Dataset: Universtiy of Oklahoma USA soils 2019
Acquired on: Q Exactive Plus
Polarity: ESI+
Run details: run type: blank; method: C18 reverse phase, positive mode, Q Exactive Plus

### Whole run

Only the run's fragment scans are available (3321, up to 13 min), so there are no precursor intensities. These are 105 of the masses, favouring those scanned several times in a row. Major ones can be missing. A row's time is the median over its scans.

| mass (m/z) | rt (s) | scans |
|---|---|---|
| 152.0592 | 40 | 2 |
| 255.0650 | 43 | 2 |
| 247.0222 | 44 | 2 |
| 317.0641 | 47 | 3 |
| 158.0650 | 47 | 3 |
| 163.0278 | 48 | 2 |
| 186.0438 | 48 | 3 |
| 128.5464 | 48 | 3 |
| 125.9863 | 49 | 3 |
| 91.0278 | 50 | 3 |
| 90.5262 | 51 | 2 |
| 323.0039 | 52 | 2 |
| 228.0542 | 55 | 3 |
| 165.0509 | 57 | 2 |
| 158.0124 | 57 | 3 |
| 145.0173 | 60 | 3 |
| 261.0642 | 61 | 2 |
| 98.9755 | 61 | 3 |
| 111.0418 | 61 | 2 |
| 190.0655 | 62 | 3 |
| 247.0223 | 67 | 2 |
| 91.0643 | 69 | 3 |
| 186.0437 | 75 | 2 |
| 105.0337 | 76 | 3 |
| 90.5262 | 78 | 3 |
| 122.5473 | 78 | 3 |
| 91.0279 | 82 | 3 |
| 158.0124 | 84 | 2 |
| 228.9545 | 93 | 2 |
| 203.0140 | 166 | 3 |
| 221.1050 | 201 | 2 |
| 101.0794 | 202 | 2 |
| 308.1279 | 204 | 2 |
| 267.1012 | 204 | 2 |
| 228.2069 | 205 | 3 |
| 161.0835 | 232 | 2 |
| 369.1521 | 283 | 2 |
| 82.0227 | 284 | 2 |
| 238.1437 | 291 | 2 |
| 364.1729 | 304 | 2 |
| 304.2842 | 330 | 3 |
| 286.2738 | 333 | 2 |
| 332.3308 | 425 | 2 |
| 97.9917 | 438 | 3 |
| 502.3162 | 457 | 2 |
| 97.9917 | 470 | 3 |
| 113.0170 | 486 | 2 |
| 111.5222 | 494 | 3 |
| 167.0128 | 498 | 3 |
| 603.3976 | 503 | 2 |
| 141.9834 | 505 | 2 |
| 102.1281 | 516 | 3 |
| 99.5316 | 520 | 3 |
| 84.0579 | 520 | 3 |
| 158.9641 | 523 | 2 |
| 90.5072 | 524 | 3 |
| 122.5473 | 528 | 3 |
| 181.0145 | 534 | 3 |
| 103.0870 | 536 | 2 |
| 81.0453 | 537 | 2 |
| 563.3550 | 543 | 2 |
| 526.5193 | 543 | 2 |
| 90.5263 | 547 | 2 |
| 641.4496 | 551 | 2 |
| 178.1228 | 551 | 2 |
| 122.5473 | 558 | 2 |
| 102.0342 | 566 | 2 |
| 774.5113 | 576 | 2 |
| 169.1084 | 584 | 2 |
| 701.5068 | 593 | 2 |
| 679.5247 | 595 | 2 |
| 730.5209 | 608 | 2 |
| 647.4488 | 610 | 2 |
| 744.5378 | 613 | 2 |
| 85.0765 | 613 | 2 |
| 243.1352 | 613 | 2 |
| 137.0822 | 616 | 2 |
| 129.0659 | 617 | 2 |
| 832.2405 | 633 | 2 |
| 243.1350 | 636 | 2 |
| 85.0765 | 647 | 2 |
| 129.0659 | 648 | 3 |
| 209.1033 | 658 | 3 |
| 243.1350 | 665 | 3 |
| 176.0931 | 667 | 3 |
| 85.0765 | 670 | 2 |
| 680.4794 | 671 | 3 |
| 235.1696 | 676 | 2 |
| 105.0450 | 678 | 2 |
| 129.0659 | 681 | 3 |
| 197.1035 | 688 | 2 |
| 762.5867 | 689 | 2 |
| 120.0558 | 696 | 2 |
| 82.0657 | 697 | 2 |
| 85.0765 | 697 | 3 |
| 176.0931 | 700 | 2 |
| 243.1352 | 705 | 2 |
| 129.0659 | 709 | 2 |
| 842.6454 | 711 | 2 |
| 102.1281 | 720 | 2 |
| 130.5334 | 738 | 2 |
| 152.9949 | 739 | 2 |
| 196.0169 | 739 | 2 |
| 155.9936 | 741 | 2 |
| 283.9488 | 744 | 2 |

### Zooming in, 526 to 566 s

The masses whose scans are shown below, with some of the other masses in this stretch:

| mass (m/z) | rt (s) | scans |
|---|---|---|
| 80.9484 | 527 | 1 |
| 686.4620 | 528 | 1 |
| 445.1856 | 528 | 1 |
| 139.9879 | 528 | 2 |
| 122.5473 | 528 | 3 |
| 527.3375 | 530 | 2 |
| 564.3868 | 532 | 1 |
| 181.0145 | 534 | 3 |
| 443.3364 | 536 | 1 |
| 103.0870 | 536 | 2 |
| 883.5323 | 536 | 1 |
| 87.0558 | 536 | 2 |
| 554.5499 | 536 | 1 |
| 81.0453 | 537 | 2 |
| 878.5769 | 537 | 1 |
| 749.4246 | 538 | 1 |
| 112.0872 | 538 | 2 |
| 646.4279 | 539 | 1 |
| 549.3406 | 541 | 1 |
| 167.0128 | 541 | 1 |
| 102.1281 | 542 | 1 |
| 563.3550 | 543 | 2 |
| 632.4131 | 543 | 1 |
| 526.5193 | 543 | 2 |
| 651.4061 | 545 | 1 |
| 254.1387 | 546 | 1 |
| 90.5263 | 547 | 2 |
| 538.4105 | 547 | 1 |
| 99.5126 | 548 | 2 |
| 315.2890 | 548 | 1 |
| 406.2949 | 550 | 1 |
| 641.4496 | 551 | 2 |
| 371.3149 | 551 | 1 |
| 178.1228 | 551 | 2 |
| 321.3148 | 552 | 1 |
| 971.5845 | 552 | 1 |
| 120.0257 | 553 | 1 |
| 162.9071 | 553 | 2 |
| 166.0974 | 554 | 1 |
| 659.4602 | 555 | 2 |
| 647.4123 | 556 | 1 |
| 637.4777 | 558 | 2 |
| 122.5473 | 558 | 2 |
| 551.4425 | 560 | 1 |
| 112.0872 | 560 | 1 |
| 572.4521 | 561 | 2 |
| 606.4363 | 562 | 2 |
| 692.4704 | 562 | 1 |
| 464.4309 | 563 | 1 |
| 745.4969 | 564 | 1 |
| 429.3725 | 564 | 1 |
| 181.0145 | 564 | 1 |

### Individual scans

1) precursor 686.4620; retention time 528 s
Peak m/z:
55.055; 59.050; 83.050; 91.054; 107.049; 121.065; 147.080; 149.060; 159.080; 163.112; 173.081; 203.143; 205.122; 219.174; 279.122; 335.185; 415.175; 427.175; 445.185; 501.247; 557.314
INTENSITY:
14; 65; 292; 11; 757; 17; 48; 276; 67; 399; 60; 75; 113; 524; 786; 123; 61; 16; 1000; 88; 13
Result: Ion C40H64NO8+, likely [M+NH4]+ of C40H60O8; structure open. Class: Benzene and substituted derivatives.
Candidates for C40H60O8 [M+NH4]+, with the chance of each:
  CC(C)(C)c1cc(CCC(=O)OCC2(COC(=O)CCc3cc(C(C)(C)C)c(O)c(C(C)(C)C)c3)COCOC2)cc(C(C)(C)C)c1O (in silico): 19%
  CC(COC=O)(COC(=O)CCc1cc(C(C)(C)C)c(O)c(C(C)(C)C)c1)COC(=O)CCc1cc(C(C)(C)C)c(O)c(C(C)(C)C)c1: 5%
  none of these: 76%
Assigned peaks:
  m/z 501.247 C28H37O8+
  m/z 445.185 C24H29O8+
  m/z 415.175 C23H27O7+
  m/z 335.185 C19H27O5+
  m/z 279.122 C15H19O5+
  m/z 219.174 C15H23O+
  m/z 205.122 C13H17O2+
  m/z 203.143 C14H19O+
  m/z 173.081 C8H13O4+
  m/z 163.112 C11H15O+
  m/z 159.080 C11H11O+
  m/z 149.060 C9H9O2+
  m/z 147.080 C10H11O+
  m/z 107.049 C7H7O+
  m/z 83.050 C5H7O+
  m/z 59.050 C3H7O+

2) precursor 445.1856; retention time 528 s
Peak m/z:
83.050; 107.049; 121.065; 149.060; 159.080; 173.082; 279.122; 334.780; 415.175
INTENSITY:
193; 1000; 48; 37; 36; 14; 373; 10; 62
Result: Tentative composition C24H29O8+.
Assigned peaks:
  m/z 415.175 C23H27O7+ loss of CH2O
  m/z 279.122 C15H19O5+
  m/z 121.065 C8H9O+
  m/z 107.049 C7H7O+
  m/z 83.050 C5H7O+

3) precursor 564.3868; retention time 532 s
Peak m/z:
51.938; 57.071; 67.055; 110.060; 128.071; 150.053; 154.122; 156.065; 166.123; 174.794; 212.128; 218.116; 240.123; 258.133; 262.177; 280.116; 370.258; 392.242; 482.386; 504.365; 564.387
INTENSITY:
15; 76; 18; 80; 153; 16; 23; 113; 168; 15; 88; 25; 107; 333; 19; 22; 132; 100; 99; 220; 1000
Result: Ion C30H55NNaO7+, likely [M+Na]+ of C30H55NO7; structure open.
Assigned peaks:
  m/z 564.387 precursor
  m/z 504.365 C28H51NNaO5+ loss of C2H4O2
  m/z 482.386 C28H52NO5+ loss of C2H3NaO2
  m/z 392.242 C20H35NNaO5+
  m/z 280.116 C12H19NNaO5+
  m/z 262.177 C14H25NNaO2+
  m/z 258.133 C12H20NO5+
  m/z 240.123 C12H18NO4+
  m/z 218.116 C11H17NNaO2+
  m/z 212.128 C11H18NO3+
  m/z 166.123 C10H16NO+
  m/z 156.065 C7H10NO3+
  m/z 154.122 C9H16NO+
  m/z 150.053 C6H9NNaO2+
  m/z 128.071 C6H10NO2+
  m/z 110.060 C6H8NO+
  m/z 67.055 C5H7+
  m/z 57.071 C4H9+

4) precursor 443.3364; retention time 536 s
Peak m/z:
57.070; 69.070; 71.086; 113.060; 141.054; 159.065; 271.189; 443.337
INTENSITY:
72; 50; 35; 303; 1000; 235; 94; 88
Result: By mass alone: 113.060 C6H9O2+, 57.070 C4H9+.

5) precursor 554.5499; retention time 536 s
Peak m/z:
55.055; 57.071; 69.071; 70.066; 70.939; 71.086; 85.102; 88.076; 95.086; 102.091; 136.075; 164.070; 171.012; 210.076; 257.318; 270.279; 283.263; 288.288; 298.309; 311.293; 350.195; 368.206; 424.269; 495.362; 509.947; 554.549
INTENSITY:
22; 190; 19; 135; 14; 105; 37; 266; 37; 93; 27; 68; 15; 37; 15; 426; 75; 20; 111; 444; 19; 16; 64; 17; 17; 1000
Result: The ion is C35H72NO3+.
Assigned peaks:
  m/z 554.549 precursor
  m/z 283.263 C18H35O2+
  m/z 270.279 C17H36NO+
  m/z 95.086 C7H11+
  m/z 85.102 C6H13+
  m/z 71.086 C5H11+
  m/z 69.071 C5H9+
  m/z 57.071 C4H9+
  m/z 55.055 C4H7+

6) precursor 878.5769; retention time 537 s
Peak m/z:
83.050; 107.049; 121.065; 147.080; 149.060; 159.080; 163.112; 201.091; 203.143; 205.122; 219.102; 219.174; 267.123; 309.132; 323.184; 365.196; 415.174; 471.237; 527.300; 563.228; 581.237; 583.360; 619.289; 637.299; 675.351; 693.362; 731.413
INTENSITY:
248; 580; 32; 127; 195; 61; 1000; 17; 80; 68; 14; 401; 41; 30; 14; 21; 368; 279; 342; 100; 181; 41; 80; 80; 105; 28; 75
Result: Ion C52H80NO10+, likely [M+NH4]+ of C52H76O10; structure open. Class: Benzene and substituted derivatives.
Assigned peaks:
  m/z 581.237 C32H37O10+
  m/z 527.300 C31H43O7+
  m/z 471.237 C27H35O7+
  m/z 415.174 C23H27O7+
  m/z 267.123 C14H19O5+
  m/z 219.174 C15H23O+
  m/z 205.122 C13H17O2+
  m/z 203.143 C14H19O+
  m/z 163.112 C11H15O+
  m/z 159.080 C11H11O+
  m/z 149.060 C9H9O2+
  m/z 147.080 C10H11O+
  m/z 107.049 C7H7O+
  m/z 83.050 C5H7O+

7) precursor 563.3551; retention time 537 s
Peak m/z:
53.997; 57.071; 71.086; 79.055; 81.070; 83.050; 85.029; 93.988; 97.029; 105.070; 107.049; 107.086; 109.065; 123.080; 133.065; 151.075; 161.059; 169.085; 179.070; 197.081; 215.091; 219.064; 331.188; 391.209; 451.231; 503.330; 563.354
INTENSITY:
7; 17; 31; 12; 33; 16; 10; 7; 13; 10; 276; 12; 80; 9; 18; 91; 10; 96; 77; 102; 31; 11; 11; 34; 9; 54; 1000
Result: By mass alone: 109.065 C7H9O+, 107.049 C7H7O+, 83.050 C5H7O+, 81.070 C6H9+, 71.086 C5H11+, 57.071 C4H9+.

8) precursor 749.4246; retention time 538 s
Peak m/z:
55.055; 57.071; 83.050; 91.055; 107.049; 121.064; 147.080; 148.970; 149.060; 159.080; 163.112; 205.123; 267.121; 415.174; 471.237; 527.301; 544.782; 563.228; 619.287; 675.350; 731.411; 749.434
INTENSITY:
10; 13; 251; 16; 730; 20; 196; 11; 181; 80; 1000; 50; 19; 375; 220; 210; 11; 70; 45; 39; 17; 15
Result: By mass alone: 107.049 C7H7O+, 83.050 C5H7O+. Ranked ion formulas (unconfirmed): C42H62NaO10+ 0.31.

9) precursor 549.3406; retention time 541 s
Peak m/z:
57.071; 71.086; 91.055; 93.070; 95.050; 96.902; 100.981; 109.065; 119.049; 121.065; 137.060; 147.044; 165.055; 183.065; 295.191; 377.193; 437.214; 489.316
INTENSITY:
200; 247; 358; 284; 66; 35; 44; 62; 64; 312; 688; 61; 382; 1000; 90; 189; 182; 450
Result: By mass alone: 121.065 C8H9O+, 109.065 C7H9O+, 95.050 C6H7O+, 93.070 C7H9+, 91.055 C7H7+, 71.086 C5H11+, 57.071 C4H9+. Often a marker: 91.055 (benzyl or tropylium); isomers are possible.

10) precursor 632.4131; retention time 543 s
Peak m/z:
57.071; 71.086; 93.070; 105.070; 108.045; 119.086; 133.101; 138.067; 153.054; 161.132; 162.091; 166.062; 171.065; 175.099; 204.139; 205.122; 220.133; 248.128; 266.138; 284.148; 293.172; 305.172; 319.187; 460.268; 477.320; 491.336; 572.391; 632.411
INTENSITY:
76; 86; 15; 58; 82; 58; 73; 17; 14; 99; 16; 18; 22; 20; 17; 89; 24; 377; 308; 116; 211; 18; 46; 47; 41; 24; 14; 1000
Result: By mass alone: 161.132 C12H17+, 133.101 C10H13+, 119.086 C9H11+, 108.045 C6H6NO+, 105.070 C8H9+, 71.086 C5H11+, 57.071 C4H9+. Ranked ion formulas (unconfirmed): C34H59NNaO8+ 0.14.

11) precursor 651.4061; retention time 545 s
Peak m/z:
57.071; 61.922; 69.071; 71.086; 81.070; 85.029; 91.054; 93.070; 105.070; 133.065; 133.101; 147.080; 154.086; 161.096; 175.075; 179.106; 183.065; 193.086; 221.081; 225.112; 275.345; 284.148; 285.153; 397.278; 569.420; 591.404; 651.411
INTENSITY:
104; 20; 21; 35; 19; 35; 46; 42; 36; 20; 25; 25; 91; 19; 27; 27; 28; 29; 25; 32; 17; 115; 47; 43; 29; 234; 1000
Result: By mass alone: 133.101 C10H13+, 105.070 C8H9+, 93.070 C7H9+, 91.054 C7H7+, 85.029 C4H5O2+, 81.070 C6H9+, 71.086 C5H11+, 69.071 C5H9+, 57.071 C4H9+. Often a marker: 91.054 (benzyl or tropylium); isomers are possible.

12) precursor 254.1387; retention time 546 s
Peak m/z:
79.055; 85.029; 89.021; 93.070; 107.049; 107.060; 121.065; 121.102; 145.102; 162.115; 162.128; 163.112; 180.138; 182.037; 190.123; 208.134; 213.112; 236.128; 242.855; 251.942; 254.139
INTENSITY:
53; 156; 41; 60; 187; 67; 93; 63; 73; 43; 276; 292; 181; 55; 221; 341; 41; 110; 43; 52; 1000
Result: The ion is C13H20NO4+.
Assigned peaks:
  m/z 254.139 precursor
  m/z 236.128 C13H18NO3+ loss of H2O
  m/z 213.112 C11H17O4+ loss of C2H3N
  m/z 208.134 C12H18NO2+ loss of CH2O2
  m/z 190.123 C12H16NO+ loss of CH2O2 + H2O
  m/z 180.138 C11H18NO+ loss of C2H2O3
  m/z 163.112 C11H15O+ loss of C2H5NO3
  m/z 162.128 C11H16N+ loss of C2H4O4
  m/z 145.102 C11H13+
  m/z 121.102 C9H13+
  m/z 121.065 C8H9O+
  m/z 107.049 C7H7O+
  m/z 93.070 C7H9+
  m/z 85.029 C4H5O2+
  m/z 79.055 C6H7+

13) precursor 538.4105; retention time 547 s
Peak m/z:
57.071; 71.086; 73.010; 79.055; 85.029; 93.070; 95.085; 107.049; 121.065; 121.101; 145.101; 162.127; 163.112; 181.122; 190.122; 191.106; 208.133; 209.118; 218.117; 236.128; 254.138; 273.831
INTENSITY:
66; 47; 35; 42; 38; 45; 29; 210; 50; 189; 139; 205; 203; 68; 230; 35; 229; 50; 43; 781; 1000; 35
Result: Ranked ion formulas (unconfirmed): C31H56NO6+ 0.88. If C31H56NO6+: fragment formulas: 254.138 C13H20NO4+, 236.128 C13H18NO3+, 218.117 C13H16NO2+, 209.118 C12H17O3+, 208.133 C12H18NO2+, 190.122 C12H16NO+, 181.122 C11H17O2+, 163.112 C11H15O+, 162.127 C11H16N+, 145.101 C11H13+, 121.101 C9H13+, 121.065 C8H9O+, 107.049 C7H7O+, 93.070 C7H9+, 79.055 C6H7+, 71.086 C5H11+, 57.071 C4H9+.

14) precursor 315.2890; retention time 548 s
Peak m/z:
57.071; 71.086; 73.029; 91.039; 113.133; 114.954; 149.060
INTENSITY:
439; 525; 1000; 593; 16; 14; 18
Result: Ion C19H39O3+, likely [M+H]+ of C19H38O3; structure open.
Candidates for C19H38O3 [M+H]+, with the chance of each:
  hexadecyl 3-hydroxypropanoate, CCCCCCCCCCCCCCCCOC(=O)CCO: 21%
  hexadecyl 2-hydroxypropanoate, CCCCCCCCCCCCCCCCOC(=O)C(C)O: 6%
  none of these: 73%
Assigned peaks:
  m/z 91.039 C3H7O3+
  m/z 73.029 C3H5O2+
  m/z 71.086 C5H11+
  m/z 57.071 C4H9+

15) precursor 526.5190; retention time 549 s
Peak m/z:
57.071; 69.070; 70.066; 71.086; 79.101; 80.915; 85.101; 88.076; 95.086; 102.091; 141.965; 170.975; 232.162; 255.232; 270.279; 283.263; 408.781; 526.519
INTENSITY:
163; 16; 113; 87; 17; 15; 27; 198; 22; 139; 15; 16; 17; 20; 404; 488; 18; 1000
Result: The ion is C33H68NO3+.
Assigned peaks:
  m/z 526.519 precursor
  m/z 283.263 C18H35O2+
  m/z 270.279 C17H36NO+
  m/z 255.232 C16H31O2+
  m/z 95.086 C7H11+
  m/z 85.101 C6H13+
  m/z 71.086 C5H11+
  m/z 57.071 C4H9+

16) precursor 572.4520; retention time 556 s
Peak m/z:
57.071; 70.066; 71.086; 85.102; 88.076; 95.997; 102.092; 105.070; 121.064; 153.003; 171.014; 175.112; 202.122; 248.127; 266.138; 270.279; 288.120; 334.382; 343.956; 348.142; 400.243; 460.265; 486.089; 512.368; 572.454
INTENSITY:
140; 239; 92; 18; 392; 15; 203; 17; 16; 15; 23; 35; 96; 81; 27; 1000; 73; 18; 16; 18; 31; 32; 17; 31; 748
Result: Ranked ion formulas (unconfirmed): C32H62NO7+ 0.80. If C32H62NO7+: peaks explained: 270.279 C17H36NO+, 202.122 C13H16NO+, 102.092 C5H12NO+, 88.076 C4H10NO+, 71.086 C5H11+, 70.066 C4H8N+, 57.071 C4H9+.

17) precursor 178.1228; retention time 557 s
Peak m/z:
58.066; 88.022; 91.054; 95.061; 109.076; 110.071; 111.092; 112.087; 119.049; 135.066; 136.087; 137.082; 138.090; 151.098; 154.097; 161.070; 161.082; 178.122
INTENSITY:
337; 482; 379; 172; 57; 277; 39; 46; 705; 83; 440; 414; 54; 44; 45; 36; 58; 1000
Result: The ion is C11H16NO+. A better scan would help confirm this.

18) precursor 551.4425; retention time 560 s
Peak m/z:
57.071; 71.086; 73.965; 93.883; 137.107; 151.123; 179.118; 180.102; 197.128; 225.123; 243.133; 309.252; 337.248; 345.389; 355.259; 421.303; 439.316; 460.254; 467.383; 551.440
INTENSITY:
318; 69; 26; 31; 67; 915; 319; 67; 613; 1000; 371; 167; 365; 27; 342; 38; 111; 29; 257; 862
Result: Tentative composition C32H59N2O5+.
Assigned peaks:
  m/z 551.440 precursor
  m/z 467.383 C27H51N2O4+ loss of C5H8O
  m/z 439.316 C24H43N2O5+
  m/z 355.259 C19H35N2O4+
  m/z 225.123 C11H17N2O3+
  m/z 197.128 C10H17N2O2+
  m/z 180.102 C10H14NO2+
  m/z 179.118 C10H15N2O+
  m/z 151.123 C9H15N2+
  m/z 137.107 C8H13N2+
  m/z 71.086 C5H11+
  m/z 57.071 C4H9+

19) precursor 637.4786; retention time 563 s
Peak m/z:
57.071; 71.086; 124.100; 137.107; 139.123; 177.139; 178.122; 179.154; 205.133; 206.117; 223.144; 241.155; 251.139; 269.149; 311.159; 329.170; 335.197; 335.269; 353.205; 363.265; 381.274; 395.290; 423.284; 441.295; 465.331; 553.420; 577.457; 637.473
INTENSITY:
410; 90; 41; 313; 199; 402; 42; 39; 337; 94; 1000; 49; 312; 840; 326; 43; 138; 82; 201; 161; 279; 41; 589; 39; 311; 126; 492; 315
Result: Neutral losses: C2H4O2 to 577.457. Ranked ion formulas (unconfirmed): C36H65N2O7+ 0.59. If C36H65N2O7+: fragments: 577.457 C34H61N2O5+, 553.420 C31H57N2O6+, 465.331 C26H45N2O5+, 423.284 C23H39N2O5+, 395.290 C22H39N2O4+, 381.274 C21H37N2O4+, 363.265 C21H35N2O3+, 335.269 C20H35N2O2+, 335.197 C18H27N2O4+, 311.159 C15H23N2O5+, 269.149 C13H21N2O4+, 251.139 C13H19N2O3+, 241.155 C12H21N2O3+, 223.144 C12H19N2O2+, 206.117 C12H16NO2+, 205.133 C12H17N2O+, 178.122 C11H16NO+, 177.139 C11H17N2+, 139.123 C8H15N2+, 137.107 C8H13N2+, 71.086 C5H11+, 57.071 C4H9+.

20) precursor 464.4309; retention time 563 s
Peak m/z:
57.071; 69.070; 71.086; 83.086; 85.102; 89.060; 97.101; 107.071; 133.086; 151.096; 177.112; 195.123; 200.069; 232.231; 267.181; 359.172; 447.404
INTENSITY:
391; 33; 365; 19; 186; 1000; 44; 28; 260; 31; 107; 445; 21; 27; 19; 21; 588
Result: Tentatively 2-[2-[2-(2-octadecoxyethoxy)ethoxy]ethoxy]ethanol, CCCCCCCCCCCCCCCCCCOCCOCCOCCOCCO or a related isomer (C26H54O5, [M+NH4]+).
Assigned peaks:
  m/z 447.404 C26H55O5+ loss of NH3
  m/z 195.123 C8H19O5+
  m/z 97.101 C7H13+
  m/z 85.102 C6H13+
  m/z 71.086 C5H11+
  m/z 57.071 C4H9+

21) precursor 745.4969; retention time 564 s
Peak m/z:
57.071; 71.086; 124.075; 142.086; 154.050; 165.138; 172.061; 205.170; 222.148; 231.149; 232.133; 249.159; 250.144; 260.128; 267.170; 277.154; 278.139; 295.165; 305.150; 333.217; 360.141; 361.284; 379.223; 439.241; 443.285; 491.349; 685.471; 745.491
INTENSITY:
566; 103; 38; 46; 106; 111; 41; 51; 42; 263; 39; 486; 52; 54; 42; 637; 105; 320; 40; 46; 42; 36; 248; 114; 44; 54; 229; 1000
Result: By mass alone: 165.138 C10H17N2+, 142.086 C7H12NO2+, 71.086 C5H11+, 57.071 C4H9+.

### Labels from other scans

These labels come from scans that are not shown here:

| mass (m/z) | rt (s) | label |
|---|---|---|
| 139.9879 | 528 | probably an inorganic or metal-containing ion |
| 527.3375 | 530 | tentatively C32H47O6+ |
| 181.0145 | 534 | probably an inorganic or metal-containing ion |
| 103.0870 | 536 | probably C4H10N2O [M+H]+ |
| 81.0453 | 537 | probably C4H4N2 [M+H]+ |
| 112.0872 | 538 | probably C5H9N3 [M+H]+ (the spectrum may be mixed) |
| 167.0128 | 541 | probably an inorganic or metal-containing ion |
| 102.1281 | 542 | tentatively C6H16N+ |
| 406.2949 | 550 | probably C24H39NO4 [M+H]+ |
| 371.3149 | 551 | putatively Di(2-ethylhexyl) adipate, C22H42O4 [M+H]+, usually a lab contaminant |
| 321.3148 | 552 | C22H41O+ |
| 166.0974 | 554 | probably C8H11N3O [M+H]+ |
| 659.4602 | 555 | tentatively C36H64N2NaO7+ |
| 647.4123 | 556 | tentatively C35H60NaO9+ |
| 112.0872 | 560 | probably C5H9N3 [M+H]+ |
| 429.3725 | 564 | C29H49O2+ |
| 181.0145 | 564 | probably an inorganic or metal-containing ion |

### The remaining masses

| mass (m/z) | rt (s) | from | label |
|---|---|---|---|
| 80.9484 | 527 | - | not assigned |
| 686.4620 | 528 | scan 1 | probably C40H60O8 [M+NH4]+ |
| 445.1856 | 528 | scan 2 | tentatively C24H29O8+ |
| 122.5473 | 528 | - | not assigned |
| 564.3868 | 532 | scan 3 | probably C30H55NO7 [M+Na]+ |
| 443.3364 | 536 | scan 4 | not assigned |
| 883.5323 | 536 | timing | probably [M+Na]+ of the molecule that gives 878.5769 (C52H76O10) |
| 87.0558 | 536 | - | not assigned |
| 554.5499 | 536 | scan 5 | C35H72NO3+ |
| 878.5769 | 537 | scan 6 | probably C52H76O10 [M+NH4]+ |
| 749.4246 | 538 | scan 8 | not assigned |
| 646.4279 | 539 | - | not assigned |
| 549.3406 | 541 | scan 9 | not assigned |
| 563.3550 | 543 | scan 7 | not assigned |
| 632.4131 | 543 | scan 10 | not assigned |
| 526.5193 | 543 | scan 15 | C33H68NO3+ |
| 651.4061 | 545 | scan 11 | not assigned |
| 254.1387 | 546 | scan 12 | C13H20NO4+ |
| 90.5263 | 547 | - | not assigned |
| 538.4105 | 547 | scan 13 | not assigned |
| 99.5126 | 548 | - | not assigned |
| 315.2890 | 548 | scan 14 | probably C19H38O3 [M+H]+ |
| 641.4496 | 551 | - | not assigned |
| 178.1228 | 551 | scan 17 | probably C11H16NO+ |
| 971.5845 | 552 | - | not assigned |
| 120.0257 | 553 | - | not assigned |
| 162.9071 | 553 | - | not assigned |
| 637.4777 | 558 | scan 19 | not assigned |
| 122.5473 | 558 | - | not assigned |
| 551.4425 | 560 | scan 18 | tentatively C32H59N2O5+ |
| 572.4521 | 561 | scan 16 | not assigned |
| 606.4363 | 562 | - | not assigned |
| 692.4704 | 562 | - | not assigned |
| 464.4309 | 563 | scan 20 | tentatively 2-[2-[2-(2-octadecoxyethoxy)ethoxy]ethoxy]ethanol or an isomer, C26H54O5 [M+NH4]+, usually a lab contaminant |
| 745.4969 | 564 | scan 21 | not assigned |

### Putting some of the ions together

- At 537 s, 2 masses probably come from one molecule, C52H76O10: 878.5769 [M+NH4]+ and 883.5323 [M+Na]+.